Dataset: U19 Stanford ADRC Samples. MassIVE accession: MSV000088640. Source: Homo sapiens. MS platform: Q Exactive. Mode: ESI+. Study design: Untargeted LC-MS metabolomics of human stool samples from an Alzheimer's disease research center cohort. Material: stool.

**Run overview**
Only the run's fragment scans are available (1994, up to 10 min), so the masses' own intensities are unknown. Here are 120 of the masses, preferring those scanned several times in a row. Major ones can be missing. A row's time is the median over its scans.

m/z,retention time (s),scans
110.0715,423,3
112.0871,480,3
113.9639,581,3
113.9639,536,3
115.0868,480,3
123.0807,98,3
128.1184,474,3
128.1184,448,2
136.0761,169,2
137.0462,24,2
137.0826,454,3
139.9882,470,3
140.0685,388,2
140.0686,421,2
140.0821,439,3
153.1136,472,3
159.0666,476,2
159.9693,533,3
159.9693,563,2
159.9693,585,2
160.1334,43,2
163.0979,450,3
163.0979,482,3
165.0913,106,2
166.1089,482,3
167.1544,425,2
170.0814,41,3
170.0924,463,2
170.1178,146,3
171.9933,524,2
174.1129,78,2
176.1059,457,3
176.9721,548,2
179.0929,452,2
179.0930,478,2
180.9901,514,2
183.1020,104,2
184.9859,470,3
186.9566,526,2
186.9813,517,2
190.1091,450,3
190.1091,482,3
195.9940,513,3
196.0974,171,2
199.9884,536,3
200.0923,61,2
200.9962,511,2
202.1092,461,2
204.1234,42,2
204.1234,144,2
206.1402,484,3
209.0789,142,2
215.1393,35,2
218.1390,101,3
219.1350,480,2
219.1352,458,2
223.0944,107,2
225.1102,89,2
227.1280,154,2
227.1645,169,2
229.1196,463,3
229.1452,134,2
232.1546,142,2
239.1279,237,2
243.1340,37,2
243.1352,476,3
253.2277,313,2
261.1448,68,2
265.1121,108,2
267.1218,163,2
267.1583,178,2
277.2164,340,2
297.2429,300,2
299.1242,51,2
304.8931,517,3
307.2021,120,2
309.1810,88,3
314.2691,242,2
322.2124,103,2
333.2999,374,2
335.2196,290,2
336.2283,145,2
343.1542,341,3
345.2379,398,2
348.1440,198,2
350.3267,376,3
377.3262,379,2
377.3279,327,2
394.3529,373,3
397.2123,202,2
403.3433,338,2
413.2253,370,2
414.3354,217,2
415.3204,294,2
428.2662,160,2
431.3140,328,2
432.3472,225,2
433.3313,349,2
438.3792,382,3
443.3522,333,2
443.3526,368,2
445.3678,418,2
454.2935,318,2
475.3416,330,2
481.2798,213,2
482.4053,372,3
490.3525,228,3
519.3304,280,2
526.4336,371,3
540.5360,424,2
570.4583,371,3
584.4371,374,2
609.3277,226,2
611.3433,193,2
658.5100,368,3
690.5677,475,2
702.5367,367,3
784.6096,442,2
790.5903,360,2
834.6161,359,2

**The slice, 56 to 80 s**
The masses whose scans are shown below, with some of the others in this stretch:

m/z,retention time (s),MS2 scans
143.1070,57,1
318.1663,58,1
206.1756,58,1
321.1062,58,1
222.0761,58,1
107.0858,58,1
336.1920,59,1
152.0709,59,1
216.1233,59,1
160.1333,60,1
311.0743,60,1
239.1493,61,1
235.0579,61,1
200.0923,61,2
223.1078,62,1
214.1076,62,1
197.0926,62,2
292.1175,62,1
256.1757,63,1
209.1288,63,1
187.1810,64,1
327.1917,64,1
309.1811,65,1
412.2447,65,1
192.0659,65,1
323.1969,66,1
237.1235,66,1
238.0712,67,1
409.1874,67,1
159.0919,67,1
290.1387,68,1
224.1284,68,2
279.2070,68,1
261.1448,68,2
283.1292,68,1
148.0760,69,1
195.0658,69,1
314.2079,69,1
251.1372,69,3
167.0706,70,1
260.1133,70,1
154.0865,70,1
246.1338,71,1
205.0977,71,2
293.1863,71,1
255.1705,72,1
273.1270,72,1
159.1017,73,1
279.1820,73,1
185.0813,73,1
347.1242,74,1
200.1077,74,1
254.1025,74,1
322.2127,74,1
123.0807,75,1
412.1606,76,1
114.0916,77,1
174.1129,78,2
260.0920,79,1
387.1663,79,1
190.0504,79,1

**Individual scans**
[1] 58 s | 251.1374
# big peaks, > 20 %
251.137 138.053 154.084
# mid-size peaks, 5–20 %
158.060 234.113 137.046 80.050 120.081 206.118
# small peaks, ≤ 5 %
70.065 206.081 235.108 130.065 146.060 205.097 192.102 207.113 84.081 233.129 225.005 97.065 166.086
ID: C11H20N2NaO3+; most likely C11H20N2O3 as [M+Na]+. No structure assigned. This scan alone may not settle the call. Confidence 0.84.
Chance of each structure for C11H20N2O3 [M+Na]+: H-Ile-Pro-OH, CCC(C)C(N)C(=O)N1CCCC1C(=O)O 10%; Leucylproline, CC(C)CC(N)C(=O)N1CCCC1C(=O)O 9%; none of these 81%
Assigned peaks: 251.137 precursor; 192.102 C11H14NO2+; 166.086 C9H12NO2+; 154.084 C6H13NNaO2+ (loss of C5H7NO); 146.060 C9H8NO+; 138.053 C5H9NNaO2+; 130.065 C9H8N+; 120.081 C8H10N+; 97.065 C6H9O+; 84.081 C5H10N+; 80.050 C5H6N+; 70.065 C4H8N+

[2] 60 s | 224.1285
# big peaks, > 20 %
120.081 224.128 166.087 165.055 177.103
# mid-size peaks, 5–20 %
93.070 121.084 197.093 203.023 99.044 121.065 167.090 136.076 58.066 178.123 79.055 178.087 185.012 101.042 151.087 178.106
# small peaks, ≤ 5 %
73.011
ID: The ion is C12H18NO3+. This scan alone may not settle the call. Confidence 0.96.
Assigned peaks: 224.128 precursor; 178.123 C11H16NO+ (loss of CH2O2); 178.087 C10H12NO2+ (loss of C2H6O); 166.087 C9H12NO2+ (loss of C3H6O); 165.055 C9H9O3+ (loss of C3H9N); 136.076 C8H10NO+ (loss of C4H8O2); 121.065 C8H9O+; 120.081 C8H10N+; 99.044 C5H7O2+; 93.070 C7H9+; 79.055 C6H7+; 58.066 C3H8N+

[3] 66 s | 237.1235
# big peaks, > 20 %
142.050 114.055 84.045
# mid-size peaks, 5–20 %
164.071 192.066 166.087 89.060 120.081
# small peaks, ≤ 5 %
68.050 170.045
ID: C12H17N2O3+; most likely C12H16N2O3 as [M+H]+. No structure assigned. This scan alone may not settle the call. Confidence 0.84.
Chance of each structure for C12H16N2O3 [M+H]+: 2-(hexanoylamino)pyridine-3-carboxylic acid, CCCCCC(=O)Nc1ncccc1C(=O)O 28%; 2-(3-methylpentanoylamino)pyridine-3-carboxylic acid, CCC(C)CC(=O)Nc1ncccc1C(=O)O 13%; 2-(2,3-dimethylbutanoylamino)pyridine-3-carboxylic acid, CC(C)C(C)C(=O)Nc1ncccc1C(=O)O 10%; none of these 49%
Assigned peaks: 192.066 C10H10NO3+ (loss of C2H7N); 166.087 C9H12NO2+ (loss of C3H5NO); 164.071 C9H10NO2+ (loss of C3H7NO); 142.050 C6H8NO3+ (loss of C6H9N); 120.081 C8H10N+; 114.055 C5H8NO2+; 84.045 C4H6NO+; 68.050 C4H6N+

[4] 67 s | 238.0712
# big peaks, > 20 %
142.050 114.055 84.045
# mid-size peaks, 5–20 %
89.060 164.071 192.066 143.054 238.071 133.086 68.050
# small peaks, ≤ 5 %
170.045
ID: The ion is C11H12NO5+. Confidence 1.00.
Assigned peaks: 238.071 precursor; 192.066 C10H10NO3+ (loss of CH2O2); 170.045 C7H8NO4+ (loss of C4H4O); 164.071 C9H10NO2+ (loss of C2H2O3); 142.050 C6H8NO3+ (loss of C5H4O2); 114.055 C5H8NO2+; 84.045 C4H6NO+; 68.050 C4H6N+

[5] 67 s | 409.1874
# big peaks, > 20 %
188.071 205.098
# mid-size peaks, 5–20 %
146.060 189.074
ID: The ion is C22H25N4O4+. Confidence 0.99.
Assigned peaks: 205.098 C11H13N2O2+; 188.071 C11H10NO2+; 146.060 C9H8NO+

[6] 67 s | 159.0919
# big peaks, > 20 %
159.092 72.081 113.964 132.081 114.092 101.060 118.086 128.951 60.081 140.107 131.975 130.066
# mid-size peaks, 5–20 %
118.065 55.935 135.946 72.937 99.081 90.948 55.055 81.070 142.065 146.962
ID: Tentative composition C10H11N2+.

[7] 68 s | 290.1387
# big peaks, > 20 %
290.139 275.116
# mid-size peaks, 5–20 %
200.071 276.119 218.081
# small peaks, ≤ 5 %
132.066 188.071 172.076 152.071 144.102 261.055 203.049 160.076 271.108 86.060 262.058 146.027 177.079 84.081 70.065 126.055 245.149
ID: C16H20NO4+; most likely C16H19NO4 as [M+H]+. No structure assigned. This scan alone may not settle the call. Confidence 0.74.
Assigned peaks: 290.139 precursor; 275.116 C15H17NO4+•; 218.081 C12H12NO3+ (loss of C4H8O); 200.071 C12H10NO2+ (loss of C4H10O2); 188.071 C11H10NO2+; 172.076 C11H10NO+; 160.076 C10H10NO+; 152.071 C8H10NO2+; 144.102 C7H14NO2+; 132.066 C5H10NO3+; 126.055 C6H8NO2+; 86.060 C4H8NO+; 84.081 C5H10N+; 70.065 C4H8N+

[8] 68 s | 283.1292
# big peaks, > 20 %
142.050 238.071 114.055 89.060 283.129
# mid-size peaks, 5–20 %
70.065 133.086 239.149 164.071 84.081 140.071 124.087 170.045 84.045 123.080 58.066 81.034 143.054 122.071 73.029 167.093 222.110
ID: The ion is C13H19N2O5+. Confidence 0.93.
Assigned peaks: 283.129 precursor; 238.071 C11H12NO5+ (loss of C2H7N); 170.045 C7H8NO4+; 164.071 C9H10NO2+; 142.050 C6H8NO3+; 140.071 C7H10NO2+; 133.086 C6H13O3+; 114.055 C5H8NO2+; 89.060 C4H9O2+; 84.081 C5H10N+; 84.045 C4H6NO+; 81.034 C5H5O+; 73.029 C3H5O2+; 70.065 C4H8N+; 58.066 C3H8N+

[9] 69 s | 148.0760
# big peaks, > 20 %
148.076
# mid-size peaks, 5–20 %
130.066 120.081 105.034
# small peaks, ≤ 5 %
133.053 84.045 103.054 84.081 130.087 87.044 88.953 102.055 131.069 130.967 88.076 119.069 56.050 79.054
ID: C9H10NO+; most likely C9H9NO as [M+H]+. No structure assigned. Confidence 0.93.
Chance of each structure for C9H9NO [M+H]+: 3-methyl-1H-indol-2-ol, Cc1c(O)[nH]c2ccccc12 20%; none of these 80%
Assigned peaks: 148.076 precursor; 133.053 C8H7NO+•; 130.066 C9H8N+ (loss of H2O); 120.081 C8H10N+ (loss of CO); 105.034 C7H5O+ (loss of C2H5N); 103.054 C8H7+ (loss of CH3NO); 84.045 C4H6NO+ (loss of C5H4); 79.054 C6H7+ (loss of C3H3NO); 56.050 C3H6N+ (loss of C6H4O)

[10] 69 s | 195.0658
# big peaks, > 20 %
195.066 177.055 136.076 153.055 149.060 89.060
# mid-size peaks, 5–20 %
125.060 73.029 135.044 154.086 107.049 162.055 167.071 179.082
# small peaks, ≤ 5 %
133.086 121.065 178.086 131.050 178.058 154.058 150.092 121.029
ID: C10H11O4+; most likely C10H10O4 as [M+H]+. No structure assigned. Confidence 0.96.
Assigned peaks: 195.066 precursor; 177.055 C10H9O3+ (loss of H2O); 167.071 C9H11O3+ (loss of CO); 153.055 C8H9O3+ (loss of C2H2O); 149.060 C9H9O2+ (loss of CH2O2); 135.044 C8H7O2+ (loss of C2H4O2); 131.050 C9H7O+ (loss of CH2O2 + H2O); 125.060 C7H9O2+ (loss of C3H2O2); 121.065 C8H9O+ (loss of C2H2O3); 121.029 C7H5O2+ (loss of C3H6O2); 107.049 C7H7O+ (loss of C3H4O3); 73.029 C3H5O2+

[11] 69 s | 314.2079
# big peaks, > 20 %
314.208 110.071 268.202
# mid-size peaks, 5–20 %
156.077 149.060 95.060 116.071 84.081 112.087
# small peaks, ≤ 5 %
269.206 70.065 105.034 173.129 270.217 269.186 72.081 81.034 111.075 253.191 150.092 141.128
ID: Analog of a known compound (CCCCCCCCC(=O)NC(Cc1c[nH]cn1)C(=O)O); mass difference +18.0106, +H2O. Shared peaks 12, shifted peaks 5. Ion formula C15H28N3O4+. The scaffold is a hypothesis.
Assigned peaks: 314.208 precursor; 270.217 C14H28N3O2+ (loss of CO2); 269.186 C14H25N2O3+ (loss of CH3NO); 268.202 C14H26N3O2+ (loss of CH2O2); 253.191 C14H25N2O2+ (loss of CH3NO2); 156.077 C6H10N3O2+; 141.128 C9H17O+; 116.071 C5H10NO2+; 112.087 C5H10N3+; 110.071 C5H8N3+; 95.060 C5H7N2+; 84.081 C5H10N+; 72.081 C4H10N+; 70.065 C4H8N+

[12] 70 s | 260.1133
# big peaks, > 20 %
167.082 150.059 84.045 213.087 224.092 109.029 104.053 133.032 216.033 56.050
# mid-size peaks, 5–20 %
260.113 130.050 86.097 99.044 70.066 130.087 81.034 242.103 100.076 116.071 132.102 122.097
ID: Tentative composition C11H18NO6+. Confidence 0.59. Likely class: Carboxylic acids and derivatives.
Assigned peaks: 260.113 precursor; 242.103 C11H16NO5+ (loss of H2O); 224.092 C11H14NO4+ (loss of 2 H2O); 132.102 C6H14NO2+; 130.087 C6H12NO2+; 130.050 C5H8NO3+; 122.097 C8H12N+; 116.071 C5H10NO2+; 109.029 C6H5O2+; 100.076 C5H10NO+; 99.044 C5H7O2+; 86.097 C5H12N+; 84.045 C4H6NO+; 81.034 C5H5O+; 70.066 C4H8N+; 56.050 C3H6N+

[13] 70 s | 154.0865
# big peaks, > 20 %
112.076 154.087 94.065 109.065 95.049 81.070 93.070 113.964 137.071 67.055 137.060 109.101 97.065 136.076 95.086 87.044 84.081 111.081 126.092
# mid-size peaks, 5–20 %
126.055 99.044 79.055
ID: The ion is C8H12NO2+. Confidence 0.99.
Assigned peaks: 154.087 precursor; 137.060 C8H9O2+ (loss of NH3); 136.076 C8H10NO+ (loss of H2O); 126.092 C7H12NO+ (loss of CO); 126.055 C6H8NO2+ (loss of C2H4); 112.076 C6H10NO+ (loss of C2H2O); 111.081 C7H11O+ (loss of HNCO); 109.065 C7H9O+ (loss of CH3NO); 99.044 C5H7O2+ (loss of C3H5N); 97.065 C6H9O+ (loss of C2H3NO); 95.086 C7H11+ (loss of CHNO2); 95.049 C6H7O+ (loss of C2H5NO); 94.065 C6H8N+ (loss of C2H4O2); 93.070 C7H9+ (loss of CH3NO2); 87.044 C4H7O2+ (loss of C4H5N); 84.081 C5H10N+ (loss of C3H2O2); 81.070 C6H9+ (loss of C2H3NO2); 79.055 C6H7+ (loss of C2H5NO2); 67.055 C5H7+ (loss of C3H5NO2)

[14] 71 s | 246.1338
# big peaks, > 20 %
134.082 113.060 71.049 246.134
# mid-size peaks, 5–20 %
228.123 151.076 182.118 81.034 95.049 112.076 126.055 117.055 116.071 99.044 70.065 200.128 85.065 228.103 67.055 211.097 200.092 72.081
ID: C11H20NO5+; most likely C11H19NO5 as [M+H]+. No structure assigned. Confidence 0.91.
Chance of each structure for C11H19NO5 [M+H]+: CC(=CC(=O)NCCCC(O)C(=O)O)CCO (in silico) 16%; none of these 84%
Assigned peaks: 246.134 precursor; 228.123 C11H18NO4+ (loss of H2O); 211.097 C11H15O4+ (loss of H2O + NH3); 200.128 C10H18NO3+ (loss of CH2O2); 200.092 C9H14NO4+ (loss of C2H6O); 182.118 C10H16NO2+ (loss of CH2O2 + H2O); 151.076 C9H11O2+; 134.082 C5H12NO3+; 126.055 C6H8NO2+; 117.055 C5H9O3+; 116.071 C5H10NO2+; 113.060 C6H9O2+; 112.076 C6H10NO+; 99.044 C5H7O2+; 95.049 C6H7O+; 85.065 C5H9O+; 81.034 C5H5O+; 72.081 C4H10N+; 71.049 C4H7O+; 70.065 C4H8N+; 67.055 C5H7+

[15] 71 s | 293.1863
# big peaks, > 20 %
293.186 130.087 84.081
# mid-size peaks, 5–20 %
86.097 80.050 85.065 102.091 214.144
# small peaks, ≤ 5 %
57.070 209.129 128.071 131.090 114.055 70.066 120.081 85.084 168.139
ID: Tentative composition C16H25N2O3+. Confidence 0.81. Likely class: Carboxylic acids and derivatives.
Assigned peaks: 293.186 precursor; 214.144 C11H20NO3+ (loss of C5H5N); 209.129 C11H17N2O2+ (loss of C5H8O); 168.139 C10H18NO+; 130.087 C6H12NO2+; 128.071 C6H10NO2+; 120.081 C8H10N+; 114.055 C5H8NO2+; 102.091 C5H12NO+; 86.097 C5H12N+; 85.065 C5H9O+; 84.081 C5H10N+; 80.050 C5H6N+; 70.066 C4H8N+; 57.070 C4H9+

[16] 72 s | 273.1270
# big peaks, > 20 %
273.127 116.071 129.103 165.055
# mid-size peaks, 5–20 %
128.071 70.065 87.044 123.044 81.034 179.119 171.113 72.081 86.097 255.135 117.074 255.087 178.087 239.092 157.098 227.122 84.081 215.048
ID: Tentative composition C12H21N2O3S+. Confidence 0.70.
Assigned peaks: 273.127 precursor; 227.122 C11H19N2OS+ (loss of CH2O2); 179.119 C10H15N2O+ (loss of C2H6O2S); 178.087 C10H12NO2+; 171.113 C8H15N2O2+; 165.055 C9H9O3+; 157.098 C7H13N2O2+; 129.103 C6H13N2O+; 128.071 C6H10NO2+; 123.044 C7H7O2+; 116.071 C5H10NO2+; 87.044 C4H7O2+; 86.097 C5H12N+; 84.081 C5H10N+; 81.034 C5H5O+; 72.081 C4H10N+; 70.065 C4H8N+

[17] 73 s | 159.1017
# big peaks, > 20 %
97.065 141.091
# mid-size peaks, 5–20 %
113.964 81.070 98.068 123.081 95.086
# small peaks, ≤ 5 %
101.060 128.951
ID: C8H15O3+; most likely C8H14O3 as [M+H]+. No structure assigned. Confidence 0.95.
Assigned peaks: 141.091 C8H13O2+ (loss of H2O); 123.081 C8H11O+ (loss of 2 H2O); 101.060 C5H9O2+ (loss of C3H6O); 97.065 C6H9O+ (loss of C2H6O2); 95.086 C7H11+ (loss of CH2O2 + H2O); 81.070 C6H9+ (loss of C2H6O3)

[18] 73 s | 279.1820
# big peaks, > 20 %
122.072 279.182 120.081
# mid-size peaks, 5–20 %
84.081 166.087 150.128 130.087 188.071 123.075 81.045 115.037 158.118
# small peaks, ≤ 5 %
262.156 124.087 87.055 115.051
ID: Tentative composition C14H23N4O2+. Confidence 0.58.
Assigned peaks: 279.182 precursor; 262.156 C14H20N3O2+ (loss of NH3); 166.087 C9H12NO2+; 158.118 C8H16NO2+; 150.128 C10H16N+; 130.087 C6H12NO2+; 124.087 C6H10N3+; 122.072 C6H8N3+; 120.081 C8H10N+; 115.051 C4H7N2O2+; 87.055 C3H7N2O+; 84.081 C5H10N+; 81.045 C4H5N2+

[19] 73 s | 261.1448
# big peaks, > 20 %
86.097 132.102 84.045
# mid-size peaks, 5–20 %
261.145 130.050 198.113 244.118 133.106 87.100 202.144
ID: [M+H]+ of gamma-Glutamylleucine (C11H20N2O5); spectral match. CC(C)CC(NC(=O)CCC(N)C(=O)O)C(=O)O Isomers are not excluded.
Assigned peaks: 261.145 precursor; 244.118 C11H18NO5+ (loss of NH3); 198.113 C10H16NO3+ (loss of CH5NO2); 132.102 C6H14NO2+; 130.050 C5H8NO3+; 86.097 C5H12N+; 84.045 C4H6NO+

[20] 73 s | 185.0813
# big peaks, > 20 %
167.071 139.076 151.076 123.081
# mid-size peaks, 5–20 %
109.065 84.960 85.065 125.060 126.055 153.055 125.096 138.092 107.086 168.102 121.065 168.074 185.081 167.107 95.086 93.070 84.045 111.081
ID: The ion is C9H13O4+. Confidence 0.98.
Assigned peaks: 185.081 precursor; 167.071 C9H11O3+ (loss of H2O); 153.055 C8H9O3+ (loss of CH4O); 139.076 C8H11O2+ (loss of CH2O2); 125.060 C7H9O2+ (loss of C2H4O2); 123.081 C8H11O+ (loss of CH2O3); 121.065 C8H9O+ (loss of CH2O2 + H2O); 111.081 C7H11O+ (loss of C2H2O3); 109.065 C7H9O+ (loss of C2H4O3); 107.086 C8H11+ (loss of CH2O4); 95.086 C7H11+ (loss of C2H2O4); 93.070 C7H9+ (loss of C2H4O4); 85.065 C5H9O+

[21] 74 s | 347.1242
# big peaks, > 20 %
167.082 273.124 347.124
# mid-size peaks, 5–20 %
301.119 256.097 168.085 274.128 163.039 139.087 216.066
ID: C17H19N2O6+; most likely C17H18N2O6 as [M+H]+. No structure assigned. Confidence 0.96.
Assigned peaks: 347.124 precursor; 301.119 C16H17N2O4+ (loss of CH2O2); 273.124 C15H17N2O3+ (loss of C2H2O3); 256.097 C15H14NO3+ (loss of C2H5NO3); 216.066 C12H10NO3+; 167.082 C8H11N2O2+; 163.039 C9H7O3+; 139.087 C7H11N2O+

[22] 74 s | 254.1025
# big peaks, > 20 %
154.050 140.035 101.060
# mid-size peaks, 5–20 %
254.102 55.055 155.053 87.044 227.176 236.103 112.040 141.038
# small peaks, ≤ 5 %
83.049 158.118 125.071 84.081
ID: The ion is C12H16NO5+. Confidence 0.99.
Assigned peaks: 254.102 precursor; 154.050 C7H8NO3+; 140.035 C6H6NO3+; 112.040 C5H6NO2+; 101.060 C5H9O2+; 87.044 C4H7O2+; 84.081 C5H10N+; 83.049 C5H7O+; 55.055 C4H7+

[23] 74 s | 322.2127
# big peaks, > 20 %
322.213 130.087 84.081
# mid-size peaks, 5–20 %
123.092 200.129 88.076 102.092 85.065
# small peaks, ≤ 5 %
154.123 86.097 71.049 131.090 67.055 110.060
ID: Tentative composition C17H28N3O3+. Confidence 0.69.
Assigned peaks: 322.213 precursor; 200.129 C10H18NO3+; 154.123 C9H16NO+; 130.087 C6H12NO2+; 123.092 C7H11N2+; 110.060 C6H8NO+; 102.092 C5H12NO+; 88.076 C4H10NO+; 86.097 C5H12N+; 85.065 C5H9O+; 84.081 C5H10N+; 71.049 C4H7O+; 67.055 C5H7+

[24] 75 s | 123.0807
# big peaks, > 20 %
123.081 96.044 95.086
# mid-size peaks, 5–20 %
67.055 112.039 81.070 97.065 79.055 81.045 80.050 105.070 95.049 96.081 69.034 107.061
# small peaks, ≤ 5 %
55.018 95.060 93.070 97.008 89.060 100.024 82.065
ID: The ion is C8H11O+. Confidence 0.99.
Assigned peaks: 123.081 precursor; 105.070 C8H9+ (loss of H2O); 97.065 C6H9O+ (loss of C2H2); 95.086 C7H11+ (loss of CO); 95.049 C6H7O+ (loss of C2H4); 93.070 C7H9+ (loss of CH2O); 81.070 C6H9+ (loss of C2H2O); 79.055 C6H7+ (loss of C2H4O); 69.034 C4H5O+ (loss of C4H6); 67.055 C5H7+ (loss of C3H4O); 55.018 C3H3O+ (loss of C5H8)

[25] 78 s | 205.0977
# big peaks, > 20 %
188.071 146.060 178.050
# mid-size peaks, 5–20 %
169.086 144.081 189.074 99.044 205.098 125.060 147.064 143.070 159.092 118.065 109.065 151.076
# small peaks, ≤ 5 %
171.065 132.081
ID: Tentative: Tryptophan (C11H12N2O2, [M+H]+), NC(Cc1c[nH]c2ccccc12)C(=O)O, or a close isomer. Ambiguous: O=C(O)CNCc1c[nH]c2ccccc12 fits too.
Assigned peaks: 205.098 precursor; 188.071 C11H10NO2+ (loss of NH3); 159.092 C10H11N2+ (loss of CH2O2); 146.060 C9H8NO+ (loss of C2H5NO); 144.081 C10H10N+ (loss of CH3NO2); 132.081 C9H10N+ (loss of C2H3NO2); 118.065 C8H8N+ (loss of C3H5NO2)

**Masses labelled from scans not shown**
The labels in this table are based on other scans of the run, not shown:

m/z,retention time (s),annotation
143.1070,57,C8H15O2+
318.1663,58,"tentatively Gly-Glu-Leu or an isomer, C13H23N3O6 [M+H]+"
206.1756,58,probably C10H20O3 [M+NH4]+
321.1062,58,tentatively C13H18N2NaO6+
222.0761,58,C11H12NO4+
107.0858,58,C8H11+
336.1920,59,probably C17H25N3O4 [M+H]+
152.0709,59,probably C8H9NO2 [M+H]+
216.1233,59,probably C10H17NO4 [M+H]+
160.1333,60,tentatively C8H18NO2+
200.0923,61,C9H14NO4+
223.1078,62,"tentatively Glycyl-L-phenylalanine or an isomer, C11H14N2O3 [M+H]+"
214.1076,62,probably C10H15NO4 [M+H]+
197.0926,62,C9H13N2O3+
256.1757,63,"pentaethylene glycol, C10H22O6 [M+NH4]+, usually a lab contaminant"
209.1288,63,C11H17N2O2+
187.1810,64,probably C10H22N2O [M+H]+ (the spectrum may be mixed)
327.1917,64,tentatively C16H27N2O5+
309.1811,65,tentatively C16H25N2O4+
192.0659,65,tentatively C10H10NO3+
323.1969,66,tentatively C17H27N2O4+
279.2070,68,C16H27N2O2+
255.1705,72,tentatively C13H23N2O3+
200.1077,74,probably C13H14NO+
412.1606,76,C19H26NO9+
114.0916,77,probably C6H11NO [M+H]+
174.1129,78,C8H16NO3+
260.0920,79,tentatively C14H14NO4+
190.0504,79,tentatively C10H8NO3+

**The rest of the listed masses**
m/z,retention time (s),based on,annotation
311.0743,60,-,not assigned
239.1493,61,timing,"probably [M+H]+ of the molecule that gives 256.1757 (pentaethylene glycol), usually a lab contaminant"
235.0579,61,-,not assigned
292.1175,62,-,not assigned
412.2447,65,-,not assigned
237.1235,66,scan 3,probably C12H16N2O3 [M+H]+
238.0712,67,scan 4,C11H12NO5+
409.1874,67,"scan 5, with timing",probably [2M+H]+ of the molecule that gives 205.0977 (tentatively Tryptophan or an isomer)
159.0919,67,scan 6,tentatively C10H11N2+
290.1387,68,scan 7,probably C16H19NO4 [M+H]+
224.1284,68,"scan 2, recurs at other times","probably C12H18NO3+ (perhaps background, or a peak's tail)"
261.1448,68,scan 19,"putatively gamma-Glutamylleucine or an isomer, C11H20N2O5 [M+H]+"
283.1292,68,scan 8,C13H19N2O5+
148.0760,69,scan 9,probably C9H9NO [M+H]+
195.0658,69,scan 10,probably C10H10O4 [M+H]+
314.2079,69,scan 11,C15H28N3O4+
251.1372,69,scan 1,probably C11H20N2O3 [M+Na]+
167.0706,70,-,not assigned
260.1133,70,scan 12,tentatively C11H18NO6+
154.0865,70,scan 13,C8H12NO2+
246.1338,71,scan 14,probably C11H19NO5 [M+H]+
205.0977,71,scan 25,"tentatively Tryptophan or an isomer, C11H12N2O2 [M+H]+"
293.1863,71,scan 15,tentatively C16H25N2O3+
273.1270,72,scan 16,tentatively C12H21N2O3S+
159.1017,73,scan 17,probably C8H14O3 [M+H]+
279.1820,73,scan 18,tentatively C14H23N4O2+
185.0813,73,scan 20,C9H13O4+
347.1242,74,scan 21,probably C17H18N2O6 [M+H]+
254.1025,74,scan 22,C12H16NO5+
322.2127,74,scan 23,tentatively C17H28N3O3+
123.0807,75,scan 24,C8H11O+
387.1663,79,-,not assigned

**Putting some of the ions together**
- At 63 s, 2 masses probably come from one molecule, pentaethylene glycol (C10H22O6), usually a lab contaminant: 256.1757 [M+NH4]+ and 239.1493 [M+H]+.
- At 71 s, 2 masses probably come from one molecule, tentatively Tryptophan or an isomer (C11H12N2O2): 205.0977 [M+H]+ and 409.1874 [2M+H]+.